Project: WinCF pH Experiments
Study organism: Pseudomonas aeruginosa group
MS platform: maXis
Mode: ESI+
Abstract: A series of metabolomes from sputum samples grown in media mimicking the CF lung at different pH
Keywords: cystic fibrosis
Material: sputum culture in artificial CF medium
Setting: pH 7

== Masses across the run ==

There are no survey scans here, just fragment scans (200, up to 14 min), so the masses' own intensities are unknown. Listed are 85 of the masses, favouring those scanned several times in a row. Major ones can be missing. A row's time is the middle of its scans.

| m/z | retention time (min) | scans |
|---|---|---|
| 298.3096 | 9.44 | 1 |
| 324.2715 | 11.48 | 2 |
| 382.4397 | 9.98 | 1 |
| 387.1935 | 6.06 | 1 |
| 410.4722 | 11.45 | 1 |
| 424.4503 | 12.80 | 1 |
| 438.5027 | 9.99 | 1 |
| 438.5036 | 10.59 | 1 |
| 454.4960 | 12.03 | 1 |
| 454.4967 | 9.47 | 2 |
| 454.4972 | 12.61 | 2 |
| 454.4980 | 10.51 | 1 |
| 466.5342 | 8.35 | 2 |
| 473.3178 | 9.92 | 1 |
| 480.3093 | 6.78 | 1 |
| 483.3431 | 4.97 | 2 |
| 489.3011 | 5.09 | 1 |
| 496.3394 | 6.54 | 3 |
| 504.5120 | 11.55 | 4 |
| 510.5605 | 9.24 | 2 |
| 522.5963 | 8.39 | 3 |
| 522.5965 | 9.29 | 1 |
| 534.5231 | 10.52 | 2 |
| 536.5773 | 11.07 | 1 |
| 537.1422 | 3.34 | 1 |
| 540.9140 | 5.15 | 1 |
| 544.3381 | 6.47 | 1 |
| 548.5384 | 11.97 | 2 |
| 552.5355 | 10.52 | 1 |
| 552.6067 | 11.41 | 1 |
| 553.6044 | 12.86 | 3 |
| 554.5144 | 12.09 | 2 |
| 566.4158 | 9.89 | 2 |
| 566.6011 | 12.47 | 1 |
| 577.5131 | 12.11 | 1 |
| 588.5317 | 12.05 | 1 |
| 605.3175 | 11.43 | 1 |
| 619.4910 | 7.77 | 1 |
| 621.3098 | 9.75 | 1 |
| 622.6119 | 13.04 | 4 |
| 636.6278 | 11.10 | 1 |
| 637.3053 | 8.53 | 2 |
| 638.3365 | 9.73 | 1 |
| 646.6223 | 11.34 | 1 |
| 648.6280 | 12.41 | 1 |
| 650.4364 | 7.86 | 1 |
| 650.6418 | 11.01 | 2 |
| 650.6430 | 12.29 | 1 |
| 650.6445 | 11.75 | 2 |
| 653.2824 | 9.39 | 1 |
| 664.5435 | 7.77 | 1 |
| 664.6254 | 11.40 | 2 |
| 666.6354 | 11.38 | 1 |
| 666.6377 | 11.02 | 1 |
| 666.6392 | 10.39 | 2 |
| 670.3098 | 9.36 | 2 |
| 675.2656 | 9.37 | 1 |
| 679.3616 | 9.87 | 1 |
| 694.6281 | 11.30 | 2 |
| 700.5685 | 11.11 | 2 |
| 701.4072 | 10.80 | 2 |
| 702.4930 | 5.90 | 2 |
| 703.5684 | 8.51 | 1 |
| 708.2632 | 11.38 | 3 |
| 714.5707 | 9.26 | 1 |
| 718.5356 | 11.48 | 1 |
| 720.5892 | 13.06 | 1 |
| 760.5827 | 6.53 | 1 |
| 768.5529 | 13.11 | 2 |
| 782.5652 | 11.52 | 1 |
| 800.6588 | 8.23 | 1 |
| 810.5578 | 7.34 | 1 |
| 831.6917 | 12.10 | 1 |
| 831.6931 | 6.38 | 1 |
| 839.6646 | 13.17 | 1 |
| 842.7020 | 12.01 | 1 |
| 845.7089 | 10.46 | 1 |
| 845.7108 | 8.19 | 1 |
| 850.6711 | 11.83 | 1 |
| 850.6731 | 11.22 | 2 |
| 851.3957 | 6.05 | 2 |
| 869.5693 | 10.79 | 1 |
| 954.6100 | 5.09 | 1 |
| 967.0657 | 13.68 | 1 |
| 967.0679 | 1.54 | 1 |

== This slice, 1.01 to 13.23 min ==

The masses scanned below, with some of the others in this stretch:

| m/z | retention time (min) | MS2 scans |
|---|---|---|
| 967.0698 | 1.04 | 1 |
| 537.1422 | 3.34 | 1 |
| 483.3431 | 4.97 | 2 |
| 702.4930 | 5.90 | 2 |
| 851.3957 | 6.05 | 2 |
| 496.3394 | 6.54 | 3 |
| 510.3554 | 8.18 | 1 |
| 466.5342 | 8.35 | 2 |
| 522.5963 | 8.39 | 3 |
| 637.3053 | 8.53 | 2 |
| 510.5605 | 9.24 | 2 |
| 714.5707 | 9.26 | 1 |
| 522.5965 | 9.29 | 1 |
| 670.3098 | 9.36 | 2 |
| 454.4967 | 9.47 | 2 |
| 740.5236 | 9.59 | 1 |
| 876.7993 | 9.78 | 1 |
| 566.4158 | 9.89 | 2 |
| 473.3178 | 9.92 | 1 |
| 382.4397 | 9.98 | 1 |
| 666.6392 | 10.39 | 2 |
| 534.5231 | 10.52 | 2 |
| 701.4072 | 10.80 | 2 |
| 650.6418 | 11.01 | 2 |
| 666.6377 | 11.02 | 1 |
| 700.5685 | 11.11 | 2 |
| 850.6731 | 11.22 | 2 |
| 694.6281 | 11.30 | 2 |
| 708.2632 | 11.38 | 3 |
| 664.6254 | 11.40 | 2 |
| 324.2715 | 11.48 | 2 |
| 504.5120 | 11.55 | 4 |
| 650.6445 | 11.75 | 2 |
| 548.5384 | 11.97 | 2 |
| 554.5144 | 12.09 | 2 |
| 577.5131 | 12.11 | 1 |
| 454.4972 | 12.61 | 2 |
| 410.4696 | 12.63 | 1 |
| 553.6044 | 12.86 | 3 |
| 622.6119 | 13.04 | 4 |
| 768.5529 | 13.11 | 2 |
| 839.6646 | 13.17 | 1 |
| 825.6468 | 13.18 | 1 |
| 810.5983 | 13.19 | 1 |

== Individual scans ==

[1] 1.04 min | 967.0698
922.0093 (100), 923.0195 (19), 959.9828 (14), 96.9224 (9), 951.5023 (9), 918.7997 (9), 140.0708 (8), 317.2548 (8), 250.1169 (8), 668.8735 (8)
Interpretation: Mass differences fit C2H7N to 922.0093. Fragments with one fitting formula: 140.0708 C7H10NO2+.

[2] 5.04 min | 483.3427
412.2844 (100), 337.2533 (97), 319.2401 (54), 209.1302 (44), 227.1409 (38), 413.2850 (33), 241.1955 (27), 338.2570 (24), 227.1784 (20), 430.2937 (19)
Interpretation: Tentative: glycocholic acid (C26H43NO6, [M+NH4]+), CC(CCC(=O)NCC(=O)O)C1CCC2C3C(O)CC4CC(O)CCC4(C)C3CC(O)C12C, or a close isomer. Compound class: Lipids and lipid-like molecules > Steroids and steroid derivatives.
Peak formulas, by exact mass: 430.2937 C26H40NO4+ loss of 2 H2O + NH3; 412.2844 C26H38NO3+; 337.2533 C24H33O+; 319.2401 C24H31+; 241.1955 C18H25+; 227.1784 C17H23+

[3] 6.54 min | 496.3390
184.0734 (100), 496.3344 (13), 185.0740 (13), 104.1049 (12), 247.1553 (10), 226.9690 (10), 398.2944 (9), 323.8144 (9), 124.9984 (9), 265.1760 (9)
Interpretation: Composition C24H51NO7P+; not identified further. Confidence 0.97. Likely class: Glycerophospholipids.

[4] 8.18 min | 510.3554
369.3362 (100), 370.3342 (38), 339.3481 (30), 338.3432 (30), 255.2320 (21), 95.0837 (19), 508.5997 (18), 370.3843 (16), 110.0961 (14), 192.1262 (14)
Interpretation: Fragments are those of a lysophosphatidylethanolamine. Mass fits LPE 20:0, C25H52NO7P, as [M+H]+. Branching and the place of the chain on the backbone are not determined.
Peak formulas, by exact mass: 369.3362 C23H45O3+; 338.3432 C22H44NO+; 255.2320 C16H31O2+; 110.0961 C7H12N+

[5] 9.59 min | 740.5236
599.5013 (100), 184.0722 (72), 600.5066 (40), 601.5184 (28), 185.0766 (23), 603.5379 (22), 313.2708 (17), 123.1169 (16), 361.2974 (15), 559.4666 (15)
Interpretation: Composition C41H75NO8P+; not identified further. Confidence 0.99. Likely class: Glycerophospholipids.
Peak formulas, by exact mass: 603.5379 C39H71O4+; 601.5184 C39H69O4+; 599.5013 C39H67O4+; 361.2974 C23H39NO2+•; 123.1169 C9H15+

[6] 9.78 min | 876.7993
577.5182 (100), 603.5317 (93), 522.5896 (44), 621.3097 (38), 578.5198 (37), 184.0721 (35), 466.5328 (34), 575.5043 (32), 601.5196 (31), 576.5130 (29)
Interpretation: Formula only (level 4): ion C55H106NO6+; adduct uncertain.
Peak formulas, by exact mass: 603.5317 C39H71O4+; 577.5182 C37H69O4+; 576.5130 C37H68O4+•; 575.5043 C37H67O4+; 466.5328 C32H68N+

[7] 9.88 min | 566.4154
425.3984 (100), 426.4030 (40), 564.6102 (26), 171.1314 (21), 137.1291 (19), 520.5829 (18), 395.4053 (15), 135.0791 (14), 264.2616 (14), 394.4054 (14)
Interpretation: [M+H]+ of LPE 24:0, C29H60NO7P (rule-based lipid annotation).
Peak formulas, by exact mass: 425.3984 C27H53O3+; 394.4054 C26H52NO+

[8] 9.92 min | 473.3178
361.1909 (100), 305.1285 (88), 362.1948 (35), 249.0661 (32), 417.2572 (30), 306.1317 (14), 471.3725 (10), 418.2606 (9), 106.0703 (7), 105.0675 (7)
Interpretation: C29H46O3P+; most likely C29H45O3P as [M+H]+. No structure assigned. Confidence 0.90. Likely class: Benzene and substituted derivatives.
Peak formulas, by exact mass: 417.2572 C25H38O3P+ loss of C4H8; 361.1909 C21H30O3P+; 305.1285 C17H22O3P+; 249.0661 C13H14O3P+
Candidates for C29H45O3P [M+H]+, with the chance of each: CC(C)(C)c1ccc(OP(C)(=O)Oc2ccc(C(C)(C)C)cc2C(C)(C)C)c(C(C)(C)C)c1 (25%); bis(2,4-ditert-butylphenyl) methyl phosphite, COP(Oc1ccc(C(C)(C)C)cc1C(C)(C)C)Oc1ccc(C(C)(C)C)cc1C(C)(C)C (14%); Cc1cc(C(C)(C)C)c(OP(O)Oc2ccc(C(C)(C)C)cc2C(C)(C)C)c(C(C)(C)C)c1 (11%); other (50%)

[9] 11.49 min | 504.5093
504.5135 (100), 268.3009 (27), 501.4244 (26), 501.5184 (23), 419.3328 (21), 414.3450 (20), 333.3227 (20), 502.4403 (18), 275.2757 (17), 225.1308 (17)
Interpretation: Ion formula probably C32H67NNaO+. Another ion of the same compound would help confirm this. Much of the strong signal is not assigned to this ion.

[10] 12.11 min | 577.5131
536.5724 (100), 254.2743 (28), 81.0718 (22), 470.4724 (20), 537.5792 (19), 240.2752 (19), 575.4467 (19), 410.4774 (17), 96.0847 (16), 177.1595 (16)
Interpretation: No annotation.

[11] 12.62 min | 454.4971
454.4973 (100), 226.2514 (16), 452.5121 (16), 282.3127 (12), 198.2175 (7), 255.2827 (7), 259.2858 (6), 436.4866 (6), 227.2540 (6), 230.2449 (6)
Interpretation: Ion formula probably C30H64NO+. A better scan would help confirm this.

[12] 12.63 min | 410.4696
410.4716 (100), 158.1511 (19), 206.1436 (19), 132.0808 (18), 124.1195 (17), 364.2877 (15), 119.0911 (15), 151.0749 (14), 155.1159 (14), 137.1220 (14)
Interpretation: Ion formula probably C28H60N+. A better scan would help confirm this. Much of the strong signal is not assigned to this ion.

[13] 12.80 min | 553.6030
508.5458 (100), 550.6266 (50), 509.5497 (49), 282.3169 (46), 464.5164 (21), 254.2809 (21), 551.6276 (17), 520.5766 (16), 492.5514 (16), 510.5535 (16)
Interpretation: Ion formula probably C36H77N2O+. Another ion of the same compound would help confirm this. Confidence 0.63.
Peak formulas, by exact mass: 508.5458 C34H70NO+ loss of C2H7N; 492.5514 C34H70N+ loss of C2H7NO; 464.5164 C32H66N+ loss of C4H11NO; 282.3169 C19H40N+

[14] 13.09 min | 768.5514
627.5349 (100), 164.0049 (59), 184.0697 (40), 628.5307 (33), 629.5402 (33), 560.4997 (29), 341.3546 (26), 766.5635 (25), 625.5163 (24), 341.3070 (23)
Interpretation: Ion formula probably C43H79NO8P+.

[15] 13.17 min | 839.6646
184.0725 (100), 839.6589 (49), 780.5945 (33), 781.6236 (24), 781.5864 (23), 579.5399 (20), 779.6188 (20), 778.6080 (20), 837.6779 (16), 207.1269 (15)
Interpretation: A weak lead: PC O-40:5, C48H88NO7P, [M+NH4]+. Confidence 0.64.
Peak formulas, by exact mass: 839.6589 C48H92N2O7P+ precursor; 781.6236 C45H86N2O6P+ loss of C3H6O; 781.5864 C44H82N2O7P+ loss of C4H10; 779.6188 C46H86NO6P+•; 778.6080 C46H85NO6P+ loss of C2H7NO

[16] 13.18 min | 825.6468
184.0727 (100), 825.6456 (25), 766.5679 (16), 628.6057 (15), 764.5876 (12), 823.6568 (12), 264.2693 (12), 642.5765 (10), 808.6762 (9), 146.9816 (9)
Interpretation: C47H90N2O7P+; most likely C47H86NO7P as [M+NH4]+. No structure assigned. Confidence 0.74.
Peak formulas, by exact mass: 825.6456 C47H90N2O7P+ precursor; 264.2693 C18H34N+

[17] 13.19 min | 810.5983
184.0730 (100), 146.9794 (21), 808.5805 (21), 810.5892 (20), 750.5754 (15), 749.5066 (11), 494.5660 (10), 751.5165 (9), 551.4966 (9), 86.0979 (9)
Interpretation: Probably PC 38:4, C46H84NO8P, as [M+H]+. Confidence 0.81.
Peak formulas, by exact mass: 750.5754 C44H81NO6P+ loss of C2H4O2; 494.5660 C34H72N+

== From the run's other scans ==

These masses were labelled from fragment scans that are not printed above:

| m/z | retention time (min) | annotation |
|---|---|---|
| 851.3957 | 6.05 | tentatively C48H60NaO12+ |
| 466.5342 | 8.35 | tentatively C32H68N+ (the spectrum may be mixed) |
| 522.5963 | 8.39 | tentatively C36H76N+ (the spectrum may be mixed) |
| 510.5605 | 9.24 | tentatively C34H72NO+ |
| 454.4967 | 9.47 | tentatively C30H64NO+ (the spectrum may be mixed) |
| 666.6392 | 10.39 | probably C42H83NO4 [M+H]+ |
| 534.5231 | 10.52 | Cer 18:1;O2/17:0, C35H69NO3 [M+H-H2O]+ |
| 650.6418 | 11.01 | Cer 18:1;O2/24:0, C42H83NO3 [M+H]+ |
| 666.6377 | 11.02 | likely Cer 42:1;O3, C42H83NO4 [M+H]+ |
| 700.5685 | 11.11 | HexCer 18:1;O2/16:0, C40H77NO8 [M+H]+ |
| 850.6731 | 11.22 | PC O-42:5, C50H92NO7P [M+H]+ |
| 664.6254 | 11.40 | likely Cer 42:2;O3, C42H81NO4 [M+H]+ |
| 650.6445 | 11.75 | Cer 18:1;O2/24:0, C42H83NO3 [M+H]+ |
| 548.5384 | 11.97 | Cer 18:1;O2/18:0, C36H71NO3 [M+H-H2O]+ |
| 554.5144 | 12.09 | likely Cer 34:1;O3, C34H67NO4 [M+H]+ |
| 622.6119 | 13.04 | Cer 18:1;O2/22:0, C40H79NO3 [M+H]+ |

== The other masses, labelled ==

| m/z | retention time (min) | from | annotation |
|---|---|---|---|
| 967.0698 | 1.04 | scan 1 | unlabelled |
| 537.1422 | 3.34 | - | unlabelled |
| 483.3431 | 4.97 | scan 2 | tentatively glycocholic acid or an isomer, C26H43NO6 [M+NH4]+ |
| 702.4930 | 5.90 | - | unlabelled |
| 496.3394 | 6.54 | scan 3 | C24H51NO7P+ |
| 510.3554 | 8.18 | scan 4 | LPE 20:0, C25H52NO7P [M+H]+ |
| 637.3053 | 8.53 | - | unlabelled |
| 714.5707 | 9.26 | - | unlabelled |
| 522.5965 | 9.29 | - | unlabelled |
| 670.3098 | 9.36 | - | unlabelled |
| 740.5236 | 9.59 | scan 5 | C41H75NO8P+ |
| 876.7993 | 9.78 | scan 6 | C55H106NO6+ |
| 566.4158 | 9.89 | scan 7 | LPE 24:0, C29H60NO7P [M+H]+ |
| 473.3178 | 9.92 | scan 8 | probably C29H45O3P [M+H]+ |
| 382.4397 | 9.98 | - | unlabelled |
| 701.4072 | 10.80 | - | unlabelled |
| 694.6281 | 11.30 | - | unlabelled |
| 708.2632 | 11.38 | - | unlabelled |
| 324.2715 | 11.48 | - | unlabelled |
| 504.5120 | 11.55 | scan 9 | tentatively C32H67NNaO+ (the spectrum may be mixed) |
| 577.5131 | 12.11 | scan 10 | unlabelled |
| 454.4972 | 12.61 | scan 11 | tentatively C30H64NO+ |
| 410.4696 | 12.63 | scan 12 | tentatively C28H60N+ (the spectrum may be mixed) |
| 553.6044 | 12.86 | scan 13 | tentatively C36H77N2O+ |
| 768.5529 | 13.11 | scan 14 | tentatively C43H79NO8P+ |
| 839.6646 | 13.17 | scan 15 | tentatively PC O-40:5, C48H88NO7P [M+NH4]+ |
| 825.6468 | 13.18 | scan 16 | probably C47H86NO7P [M+NH4]+ |
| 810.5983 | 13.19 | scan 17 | likely PC 38:4, C46H84NO8P [M+H]+ |